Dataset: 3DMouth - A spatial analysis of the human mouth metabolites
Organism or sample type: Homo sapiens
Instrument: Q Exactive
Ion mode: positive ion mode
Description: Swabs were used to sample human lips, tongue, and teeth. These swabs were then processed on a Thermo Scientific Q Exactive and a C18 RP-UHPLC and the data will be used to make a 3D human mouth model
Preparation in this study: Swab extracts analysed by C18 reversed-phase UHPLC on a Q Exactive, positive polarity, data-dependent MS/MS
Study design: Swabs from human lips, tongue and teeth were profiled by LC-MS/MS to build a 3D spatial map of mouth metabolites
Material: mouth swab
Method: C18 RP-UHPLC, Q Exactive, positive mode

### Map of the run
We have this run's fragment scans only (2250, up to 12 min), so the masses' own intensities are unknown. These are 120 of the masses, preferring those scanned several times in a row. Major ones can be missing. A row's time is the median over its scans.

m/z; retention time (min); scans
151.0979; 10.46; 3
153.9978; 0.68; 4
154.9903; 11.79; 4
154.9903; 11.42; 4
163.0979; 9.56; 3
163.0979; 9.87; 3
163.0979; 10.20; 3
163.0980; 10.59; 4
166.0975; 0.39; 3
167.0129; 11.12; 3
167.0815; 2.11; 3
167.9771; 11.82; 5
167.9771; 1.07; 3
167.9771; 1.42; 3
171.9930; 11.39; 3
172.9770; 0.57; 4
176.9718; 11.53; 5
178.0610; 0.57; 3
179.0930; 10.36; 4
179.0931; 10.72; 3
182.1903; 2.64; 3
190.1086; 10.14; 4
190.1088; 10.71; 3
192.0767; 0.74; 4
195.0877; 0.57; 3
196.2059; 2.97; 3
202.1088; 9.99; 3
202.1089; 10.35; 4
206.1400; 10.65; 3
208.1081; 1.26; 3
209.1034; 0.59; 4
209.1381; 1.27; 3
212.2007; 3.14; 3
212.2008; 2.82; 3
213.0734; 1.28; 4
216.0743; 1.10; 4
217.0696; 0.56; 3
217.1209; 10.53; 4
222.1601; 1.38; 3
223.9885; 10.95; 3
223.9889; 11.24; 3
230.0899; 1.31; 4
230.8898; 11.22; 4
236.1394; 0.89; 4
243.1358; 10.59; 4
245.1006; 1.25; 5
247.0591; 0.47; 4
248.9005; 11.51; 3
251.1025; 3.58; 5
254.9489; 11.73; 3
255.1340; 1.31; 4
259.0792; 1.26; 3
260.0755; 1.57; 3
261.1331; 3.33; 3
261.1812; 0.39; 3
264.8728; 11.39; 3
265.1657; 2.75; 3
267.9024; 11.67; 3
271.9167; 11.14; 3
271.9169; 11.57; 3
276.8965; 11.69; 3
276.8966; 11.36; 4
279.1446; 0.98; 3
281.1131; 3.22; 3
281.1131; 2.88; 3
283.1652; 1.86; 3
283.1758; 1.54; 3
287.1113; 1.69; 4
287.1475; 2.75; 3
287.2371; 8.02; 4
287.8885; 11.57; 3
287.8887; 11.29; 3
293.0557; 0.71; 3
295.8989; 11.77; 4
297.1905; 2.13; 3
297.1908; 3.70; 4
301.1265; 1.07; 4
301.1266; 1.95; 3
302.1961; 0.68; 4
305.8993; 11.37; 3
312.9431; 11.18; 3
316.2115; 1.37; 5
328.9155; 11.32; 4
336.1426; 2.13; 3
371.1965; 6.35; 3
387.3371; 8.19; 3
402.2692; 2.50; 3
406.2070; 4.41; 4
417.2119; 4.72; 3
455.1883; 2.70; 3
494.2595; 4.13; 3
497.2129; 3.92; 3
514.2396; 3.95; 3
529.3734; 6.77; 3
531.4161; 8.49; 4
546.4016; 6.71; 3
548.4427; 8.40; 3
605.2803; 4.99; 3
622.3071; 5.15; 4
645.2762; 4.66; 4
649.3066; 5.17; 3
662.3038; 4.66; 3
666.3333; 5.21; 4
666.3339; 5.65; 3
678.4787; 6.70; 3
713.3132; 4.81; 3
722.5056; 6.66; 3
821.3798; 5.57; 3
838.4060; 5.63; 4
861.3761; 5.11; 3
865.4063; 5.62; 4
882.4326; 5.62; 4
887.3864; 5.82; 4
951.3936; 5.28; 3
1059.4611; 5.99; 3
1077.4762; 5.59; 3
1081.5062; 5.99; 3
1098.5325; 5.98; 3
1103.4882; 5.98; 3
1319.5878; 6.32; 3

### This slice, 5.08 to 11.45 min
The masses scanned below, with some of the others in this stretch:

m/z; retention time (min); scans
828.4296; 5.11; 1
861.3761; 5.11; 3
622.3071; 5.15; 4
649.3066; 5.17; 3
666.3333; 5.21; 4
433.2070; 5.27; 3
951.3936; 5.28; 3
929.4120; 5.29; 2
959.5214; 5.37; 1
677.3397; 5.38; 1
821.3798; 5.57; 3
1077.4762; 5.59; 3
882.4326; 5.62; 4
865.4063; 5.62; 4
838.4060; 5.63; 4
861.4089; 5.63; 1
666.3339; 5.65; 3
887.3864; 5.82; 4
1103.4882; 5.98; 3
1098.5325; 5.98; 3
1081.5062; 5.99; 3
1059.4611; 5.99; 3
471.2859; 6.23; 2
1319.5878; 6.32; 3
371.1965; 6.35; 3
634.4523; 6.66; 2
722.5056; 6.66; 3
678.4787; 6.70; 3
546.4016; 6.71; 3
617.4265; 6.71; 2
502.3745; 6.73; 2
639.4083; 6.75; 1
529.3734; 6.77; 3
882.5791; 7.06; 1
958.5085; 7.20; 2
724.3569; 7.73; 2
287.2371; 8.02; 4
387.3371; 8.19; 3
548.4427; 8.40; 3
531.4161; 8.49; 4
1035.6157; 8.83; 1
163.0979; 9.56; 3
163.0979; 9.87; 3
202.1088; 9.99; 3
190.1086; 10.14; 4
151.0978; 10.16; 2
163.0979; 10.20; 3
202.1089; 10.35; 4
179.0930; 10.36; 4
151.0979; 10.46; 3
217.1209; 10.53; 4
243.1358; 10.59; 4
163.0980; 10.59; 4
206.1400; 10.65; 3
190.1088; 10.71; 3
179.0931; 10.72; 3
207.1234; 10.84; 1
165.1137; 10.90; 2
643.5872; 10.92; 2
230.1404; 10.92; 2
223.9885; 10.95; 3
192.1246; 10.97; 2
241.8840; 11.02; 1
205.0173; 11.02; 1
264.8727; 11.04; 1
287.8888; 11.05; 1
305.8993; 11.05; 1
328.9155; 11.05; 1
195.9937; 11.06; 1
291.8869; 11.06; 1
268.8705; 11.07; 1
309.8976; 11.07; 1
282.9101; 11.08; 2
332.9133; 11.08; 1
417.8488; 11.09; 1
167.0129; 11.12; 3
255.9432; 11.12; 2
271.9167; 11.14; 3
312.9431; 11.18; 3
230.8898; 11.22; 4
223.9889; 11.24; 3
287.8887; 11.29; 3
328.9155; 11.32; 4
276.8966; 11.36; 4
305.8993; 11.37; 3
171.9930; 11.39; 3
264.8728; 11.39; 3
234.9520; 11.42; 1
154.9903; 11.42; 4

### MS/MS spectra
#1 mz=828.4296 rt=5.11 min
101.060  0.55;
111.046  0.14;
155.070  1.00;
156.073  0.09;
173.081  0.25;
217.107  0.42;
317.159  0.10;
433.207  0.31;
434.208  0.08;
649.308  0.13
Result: By mass alone: 111.046 C6H7O2+.

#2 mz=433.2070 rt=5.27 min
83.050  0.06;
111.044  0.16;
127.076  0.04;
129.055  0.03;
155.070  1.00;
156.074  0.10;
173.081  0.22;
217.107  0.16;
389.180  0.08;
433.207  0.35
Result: Tentatively 1,4,7,14,17,20-hexaoxacyclohexacosane-8,13,21,26-tetrone, O=C1CCCCC(=O)OCCOCCOC(=O)CCCCC(=O)OCCOCCO1 (C20H32O10, [M+H]+).
Chance of each structure for C20H32O10 [M+H]+:
- 1,4,7,14,17,20-hexaoxacyclohexacosane-8,13,21,26-tetrone, O=C1CCCCC(=O)OCCOCCOC(=O)CCCCC(=O)OCCOCCO1 (0.67)
- not listed (0.33)
Fragment ions:
- 83.050: C5H7O+
- 111.044: C6H7O2+
- 127.076: C7H11O2+
- 173.081: C8H13O4+
- 217.107: C10H17O5+
- 389.180: C18H29O9+ loss of C2H4O
- 433.207: precursor

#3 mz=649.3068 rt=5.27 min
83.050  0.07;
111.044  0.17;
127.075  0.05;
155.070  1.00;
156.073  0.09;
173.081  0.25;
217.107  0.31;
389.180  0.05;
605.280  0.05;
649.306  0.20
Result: Ion formula probably C30H49O15+.
Chance of each structure for C30H48O15 [M+H]+:
- O=C1CCCCC(=O)OCCOCCOC(=O)CCCCC(=O)OCCOCCOC(=O)CCCCC(=O)OCCOCCO1 (in silico) (0.22)
- not listed (0.78)
Fragment ions:
- 83.050: C5H7O+
- 111.044: C6H7O2+
- 127.075: C7H11O2+
- 173.081: C8H13O4+
- 217.107: C10H17O5+
- 389.180: C18H29O9+
- 605.280: C28H45O14+ loss of C2H4O
- 649.306: precursor

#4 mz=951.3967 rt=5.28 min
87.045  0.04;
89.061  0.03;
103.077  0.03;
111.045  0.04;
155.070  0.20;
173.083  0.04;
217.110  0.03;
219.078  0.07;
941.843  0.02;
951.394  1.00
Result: By mass alone: 103.077 C5H11O2+, 89.061 C4H9O2+, 87.045 C4H7O2+.

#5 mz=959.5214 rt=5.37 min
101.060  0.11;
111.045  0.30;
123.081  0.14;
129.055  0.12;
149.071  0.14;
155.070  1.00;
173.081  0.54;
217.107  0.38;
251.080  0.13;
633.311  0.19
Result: Unassigned.

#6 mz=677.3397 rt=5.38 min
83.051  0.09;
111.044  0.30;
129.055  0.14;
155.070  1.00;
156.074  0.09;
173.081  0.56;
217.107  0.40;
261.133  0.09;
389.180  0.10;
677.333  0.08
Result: By mass alone: 83.051 C5H7O+.

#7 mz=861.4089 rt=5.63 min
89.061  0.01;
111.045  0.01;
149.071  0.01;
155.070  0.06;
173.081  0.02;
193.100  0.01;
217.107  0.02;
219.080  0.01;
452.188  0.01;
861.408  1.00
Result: By mass alone: 89.061 C4H9O2+.

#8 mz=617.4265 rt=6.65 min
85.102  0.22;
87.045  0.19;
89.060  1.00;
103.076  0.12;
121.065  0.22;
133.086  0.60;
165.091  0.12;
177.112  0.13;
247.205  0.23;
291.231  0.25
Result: Tentatively Nonoxynol-9, CCCCCCCCCc1ccc(OCCOCCOCCOCCOCCOCCOCCOCCOCCO)cc1 or a related isomer (C33H60O10, [M+H]+).
Fragment ions:
- 85.102: C6H13+
- 87.045: C4H7O2+
- 89.060: C4H9O2+
- 103.076: C5H11O2+
- 121.065: C8H9O+
- 165.091: C10H13O2+
- 177.112: C8H17O4+
- 247.205: C17H27O+
- 291.231: C19H31O2+

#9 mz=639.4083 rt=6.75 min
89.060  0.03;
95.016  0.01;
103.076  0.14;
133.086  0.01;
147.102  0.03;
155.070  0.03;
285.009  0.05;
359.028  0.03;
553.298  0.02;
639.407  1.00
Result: Comes out with scan 8, and together they fit one molecule, C33H60O10, as [M+H]+ there and [M+Na]+ here. So this ion is probably C33H60NaO10+.
Fragment ions:
- 89.060: C4H9O2+
- 103.076: C5H11O2+
- 147.102: C7H15O3+
- 553.298: C27H46NaO10+ loss of C6H14
- 639.407: precursor

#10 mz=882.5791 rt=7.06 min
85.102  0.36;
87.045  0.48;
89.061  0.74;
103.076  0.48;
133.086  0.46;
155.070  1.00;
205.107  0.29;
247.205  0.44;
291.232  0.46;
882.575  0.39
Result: Ion formula probably C44H84NO16+.
Fragment ions:
- 85.102: C6H13+
- 87.045: C4H7O2+
- 89.061: C4H9O2+
- 103.076: C5H11O2+
- 205.107: C9H17O5+
- 247.205: C17H27O+
- 291.232: C19H31O2+
- 882.575: precursor

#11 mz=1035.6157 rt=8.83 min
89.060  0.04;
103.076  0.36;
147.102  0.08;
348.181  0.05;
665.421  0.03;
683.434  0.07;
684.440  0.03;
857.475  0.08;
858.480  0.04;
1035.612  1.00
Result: By mass alone: 89.060 C4H9O2+.

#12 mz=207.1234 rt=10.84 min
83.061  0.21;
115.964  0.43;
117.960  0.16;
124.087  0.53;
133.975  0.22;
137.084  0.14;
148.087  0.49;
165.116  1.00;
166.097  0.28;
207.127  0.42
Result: The ion is C10H15N4O+.
Fragment ions:
- 83.061: C4H7N2+
- 124.087: C6H10N3+ loss of C4H5NO
- 148.087: C8H10N3+ loss of C2H5NO
- 166.097: C8H12N3O+ loss of C2H3N
- 207.127: precursor

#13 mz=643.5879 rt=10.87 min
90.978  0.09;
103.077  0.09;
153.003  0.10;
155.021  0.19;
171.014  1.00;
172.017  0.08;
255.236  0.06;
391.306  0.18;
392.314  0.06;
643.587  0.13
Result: By mass alone: 103.077 C5H11O2+.

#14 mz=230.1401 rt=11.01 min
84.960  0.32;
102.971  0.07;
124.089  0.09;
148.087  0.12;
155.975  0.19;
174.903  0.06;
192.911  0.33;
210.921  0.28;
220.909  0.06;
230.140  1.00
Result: Ion formula probably C12H16N5+. Some main peaks are unassigned, so the spectrum may be mixed.

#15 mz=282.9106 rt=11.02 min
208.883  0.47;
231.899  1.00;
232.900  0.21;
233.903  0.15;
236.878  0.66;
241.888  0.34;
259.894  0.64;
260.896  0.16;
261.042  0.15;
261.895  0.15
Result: Likely inorganic or metal-containing ion.

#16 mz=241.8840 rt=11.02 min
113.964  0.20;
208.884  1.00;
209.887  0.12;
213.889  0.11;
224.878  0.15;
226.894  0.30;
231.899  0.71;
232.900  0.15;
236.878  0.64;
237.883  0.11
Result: Likely inorganic or metal-containing ion.

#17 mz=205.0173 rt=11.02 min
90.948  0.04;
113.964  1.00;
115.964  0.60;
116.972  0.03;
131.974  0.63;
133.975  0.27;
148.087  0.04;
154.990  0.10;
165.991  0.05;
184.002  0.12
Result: Likely inorganic or metal-containing ion.

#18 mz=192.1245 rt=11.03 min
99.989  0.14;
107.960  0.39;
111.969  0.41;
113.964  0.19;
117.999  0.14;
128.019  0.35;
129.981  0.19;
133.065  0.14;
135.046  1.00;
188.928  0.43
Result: The ion is C9H14N5+. This scan alone may not settle the call. Some main peaks are unassigned, so the spectrum may be mixed.

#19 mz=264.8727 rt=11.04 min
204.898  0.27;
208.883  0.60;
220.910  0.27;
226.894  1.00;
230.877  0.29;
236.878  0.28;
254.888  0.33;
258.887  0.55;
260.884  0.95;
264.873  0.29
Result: Likely inorganic or metal-containing ion.

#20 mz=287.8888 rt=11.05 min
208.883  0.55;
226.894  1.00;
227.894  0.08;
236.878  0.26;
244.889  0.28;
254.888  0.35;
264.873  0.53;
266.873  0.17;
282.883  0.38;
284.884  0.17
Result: Likely inorganic or metal-containing ion.

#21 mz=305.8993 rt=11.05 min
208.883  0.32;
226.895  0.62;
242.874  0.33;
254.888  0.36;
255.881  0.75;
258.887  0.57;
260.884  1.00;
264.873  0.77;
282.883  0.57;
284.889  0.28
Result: Likely inorganic or metal-containing ion.

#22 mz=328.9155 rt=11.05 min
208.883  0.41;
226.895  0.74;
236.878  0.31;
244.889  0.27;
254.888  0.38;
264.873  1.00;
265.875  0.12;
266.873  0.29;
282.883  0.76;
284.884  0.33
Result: Likely inorganic or metal-containing ion.

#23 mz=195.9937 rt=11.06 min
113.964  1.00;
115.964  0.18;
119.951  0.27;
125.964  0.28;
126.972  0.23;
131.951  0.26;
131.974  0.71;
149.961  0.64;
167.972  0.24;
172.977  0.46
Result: Likely inorganic or metal-containing ion.

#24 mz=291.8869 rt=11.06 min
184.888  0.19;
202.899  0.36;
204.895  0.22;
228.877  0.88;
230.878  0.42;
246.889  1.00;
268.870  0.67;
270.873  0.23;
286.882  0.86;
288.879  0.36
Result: Likely inorganic or metal-containing ion.

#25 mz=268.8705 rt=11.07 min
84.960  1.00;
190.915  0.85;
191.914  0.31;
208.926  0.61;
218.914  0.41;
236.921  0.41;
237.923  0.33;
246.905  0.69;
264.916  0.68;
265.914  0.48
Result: Likely inorganic or metal-containing ion.

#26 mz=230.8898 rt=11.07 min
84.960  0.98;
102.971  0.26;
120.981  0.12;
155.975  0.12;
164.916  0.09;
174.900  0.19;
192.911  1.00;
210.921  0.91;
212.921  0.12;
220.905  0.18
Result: Likely inorganic or metal-containing ion.

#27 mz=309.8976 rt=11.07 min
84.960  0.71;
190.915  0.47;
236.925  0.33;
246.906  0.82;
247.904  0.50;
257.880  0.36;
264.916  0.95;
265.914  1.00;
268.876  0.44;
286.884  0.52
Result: Likely inorganic or metal-containing ion.

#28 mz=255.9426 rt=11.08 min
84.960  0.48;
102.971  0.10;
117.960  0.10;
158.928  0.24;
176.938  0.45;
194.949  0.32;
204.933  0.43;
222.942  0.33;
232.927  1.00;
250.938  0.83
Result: Likely inorganic or metal-containing ion.

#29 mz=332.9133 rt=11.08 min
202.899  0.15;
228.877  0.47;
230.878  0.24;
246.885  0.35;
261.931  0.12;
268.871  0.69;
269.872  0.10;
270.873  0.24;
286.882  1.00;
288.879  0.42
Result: Likely inorganic or metal-containing ion.

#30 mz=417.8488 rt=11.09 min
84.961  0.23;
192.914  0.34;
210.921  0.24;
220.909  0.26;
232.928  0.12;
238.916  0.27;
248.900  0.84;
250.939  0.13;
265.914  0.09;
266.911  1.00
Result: Likely inorganic or metal-containing ion.

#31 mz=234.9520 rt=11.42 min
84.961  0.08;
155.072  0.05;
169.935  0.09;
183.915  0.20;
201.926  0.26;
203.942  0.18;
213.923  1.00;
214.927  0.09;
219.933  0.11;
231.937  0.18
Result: Likely inorganic or metal-containing ion.

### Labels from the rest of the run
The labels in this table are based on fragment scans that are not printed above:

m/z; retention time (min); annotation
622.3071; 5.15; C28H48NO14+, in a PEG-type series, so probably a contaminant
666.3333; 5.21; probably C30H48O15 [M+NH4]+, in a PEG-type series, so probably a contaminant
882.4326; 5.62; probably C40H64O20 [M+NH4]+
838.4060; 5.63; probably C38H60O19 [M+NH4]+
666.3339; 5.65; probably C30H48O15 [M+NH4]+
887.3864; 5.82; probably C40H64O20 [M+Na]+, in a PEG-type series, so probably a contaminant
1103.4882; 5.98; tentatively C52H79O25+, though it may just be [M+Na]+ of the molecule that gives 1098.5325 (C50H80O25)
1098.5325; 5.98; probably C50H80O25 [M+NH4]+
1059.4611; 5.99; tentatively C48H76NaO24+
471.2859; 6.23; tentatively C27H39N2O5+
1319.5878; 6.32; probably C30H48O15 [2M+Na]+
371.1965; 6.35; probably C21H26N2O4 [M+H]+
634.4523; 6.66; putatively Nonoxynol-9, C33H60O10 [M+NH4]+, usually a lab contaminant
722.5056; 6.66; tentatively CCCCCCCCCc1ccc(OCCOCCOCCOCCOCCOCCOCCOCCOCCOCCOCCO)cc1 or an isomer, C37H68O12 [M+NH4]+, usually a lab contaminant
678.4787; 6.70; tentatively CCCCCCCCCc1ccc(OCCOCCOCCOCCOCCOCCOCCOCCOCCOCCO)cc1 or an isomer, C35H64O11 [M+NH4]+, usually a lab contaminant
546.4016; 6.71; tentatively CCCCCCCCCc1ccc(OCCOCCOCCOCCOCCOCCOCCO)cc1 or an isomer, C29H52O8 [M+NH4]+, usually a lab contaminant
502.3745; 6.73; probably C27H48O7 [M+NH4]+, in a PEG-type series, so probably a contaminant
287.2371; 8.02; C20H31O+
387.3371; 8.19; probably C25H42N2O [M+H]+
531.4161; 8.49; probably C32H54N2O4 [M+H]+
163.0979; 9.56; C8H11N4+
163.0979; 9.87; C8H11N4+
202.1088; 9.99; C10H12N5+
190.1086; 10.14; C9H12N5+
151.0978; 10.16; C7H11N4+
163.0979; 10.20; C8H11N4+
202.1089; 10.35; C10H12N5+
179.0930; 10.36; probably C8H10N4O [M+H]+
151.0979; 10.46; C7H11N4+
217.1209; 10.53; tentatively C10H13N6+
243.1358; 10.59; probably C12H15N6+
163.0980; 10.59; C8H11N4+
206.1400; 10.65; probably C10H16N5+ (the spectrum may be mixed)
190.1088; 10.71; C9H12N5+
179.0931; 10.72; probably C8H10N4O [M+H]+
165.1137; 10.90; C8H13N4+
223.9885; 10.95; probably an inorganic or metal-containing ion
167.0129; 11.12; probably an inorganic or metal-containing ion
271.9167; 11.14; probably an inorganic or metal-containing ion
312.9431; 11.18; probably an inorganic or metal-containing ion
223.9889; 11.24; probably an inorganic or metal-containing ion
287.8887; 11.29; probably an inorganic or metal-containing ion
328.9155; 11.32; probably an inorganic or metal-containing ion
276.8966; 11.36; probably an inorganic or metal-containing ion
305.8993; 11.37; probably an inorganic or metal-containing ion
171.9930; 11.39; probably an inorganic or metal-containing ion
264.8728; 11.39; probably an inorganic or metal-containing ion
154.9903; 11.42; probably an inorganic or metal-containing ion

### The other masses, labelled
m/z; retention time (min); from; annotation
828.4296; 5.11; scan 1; no label
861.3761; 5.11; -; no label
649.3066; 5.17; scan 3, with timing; probably [M+H]+ of the molecule that gives 666.3333 (C30H48O15), in a PEG-type series, so probably a contaminant
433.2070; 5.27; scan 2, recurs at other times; tentatively 1,4,7,14,17,20-hexaoxacyclohexacosane-8,13,21,26-tetrone, C20H32O10 [M+H]+, usually a lab contaminant (perhaps background, or a peak's tail)
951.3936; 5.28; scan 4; no label
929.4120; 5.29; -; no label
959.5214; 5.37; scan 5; no label
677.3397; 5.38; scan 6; no label
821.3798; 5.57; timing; probably [M+H]+ of the molecule that gives 838.4060 (C38H60O19)
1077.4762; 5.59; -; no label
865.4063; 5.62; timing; probably [M+H]+ of the molecule that gives 882.4326 (C40H64O20)
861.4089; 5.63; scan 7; no label
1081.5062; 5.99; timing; probably [M+H]+ of the molecule that gives 1098.5325 (C50H80O25)
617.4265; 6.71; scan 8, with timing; probably [M+H]+ of the molecule that gives 634.4523 (putatively Nonoxynol-9), usually a lab contaminant
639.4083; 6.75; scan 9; tentatively C33H60NaO10+
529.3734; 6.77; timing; probably [M+H]+ of the molecule that gives 546.4016 (tentatively CCCCCCCCCc1ccc(OCCOCCOCCOCCOCCOCCOCCO)cc1 or an isomer), usually a lab contaminant
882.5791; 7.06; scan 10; tentatively C44H84NO16+, in a PEG-type series, so probably a contaminant
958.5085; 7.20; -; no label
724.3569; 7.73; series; likely an ethoxylated polymer, in a series with steps of C2H4O
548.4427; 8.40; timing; probably [M+NH4]+ of the molecule that gives 531.4161 (C32H54N2O4)
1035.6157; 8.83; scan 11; no label
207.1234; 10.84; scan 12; C10H15N4O+
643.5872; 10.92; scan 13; no label
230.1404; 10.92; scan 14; tentatively C12H16N5+ (the spectrum may be mixed)
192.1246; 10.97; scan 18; probably C9H14N5+ (the spectrum may be mixed)
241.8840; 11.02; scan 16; probably an inorganic or metal-containing ion
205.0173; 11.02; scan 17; probably an inorganic or metal-containing ion
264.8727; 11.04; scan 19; probably an inorganic or metal-containing ion
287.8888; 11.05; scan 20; probably an inorganic or metal-containing ion
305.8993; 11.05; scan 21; probably an inorganic or metal-containing ion
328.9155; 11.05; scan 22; probably an inorganic or metal-containing ion
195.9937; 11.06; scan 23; probably an inorganic or metal-containing ion
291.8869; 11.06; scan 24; probably an inorganic or metal-containing ion
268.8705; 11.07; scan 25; probably an inorganic or metal-containing ion
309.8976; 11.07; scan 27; probably an inorganic or metal-containing ion
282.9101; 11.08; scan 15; probably an inorganic or metal-containing ion
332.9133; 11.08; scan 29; probably an inorganic or metal-containing ion
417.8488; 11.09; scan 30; probably an inorganic or metal-containing ion
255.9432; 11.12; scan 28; probably an inorganic or metal-containing ion
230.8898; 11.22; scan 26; probably an inorganic or metal-containing ion
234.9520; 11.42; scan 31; probably an inorganic or metal-containing ion

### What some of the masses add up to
- At 5.21 min, 2 masses probably come from one molecule, C30H48O15, in a PEG-type series, so probably a contaminant: 666.3333 [M+NH4]+ and 649.3066 [M+H]+.
- At 5.62 min, 2 masses probably come from one molecule, C40H64O20: 882.4326 [M+NH4]+ and 865.4063 [M+H]+.
- At 5.63 min, 2 masses probably come from one molecule, C38H60O19: 838.4060 [M+NH4]+ and 821.3798 [M+H]+.
- At 5.98 min, 2 masses probably come from one molecule, C50H80O25: 1098.5325 [M+NH4]+ and 1081.5062 [M+H]+.
- At 6.66 min, 2 masses probably come from one molecule, putatively Nonoxynol-9 (C33H60O10), usually a lab contaminant: 634.4523 [M+NH4]+ and 617.4265 [M+H]+.
- At 6.71 min, 2 masses probably come from one molecule, tentatively CCCCCCCCCc1ccc(OCCOCCOCCOCCOCCOCCOCCO)cc1 or an isomer (C29H52O8), usually a lab contaminant: 546.4016 [M+NH4]+ and 529.3734 [M+H]+.
- At 8.49 min, 2 masses probably come from one molecule, C32H54N2O4: 531.4161 [M+H]+ and 548.4427 [M+NH4]+.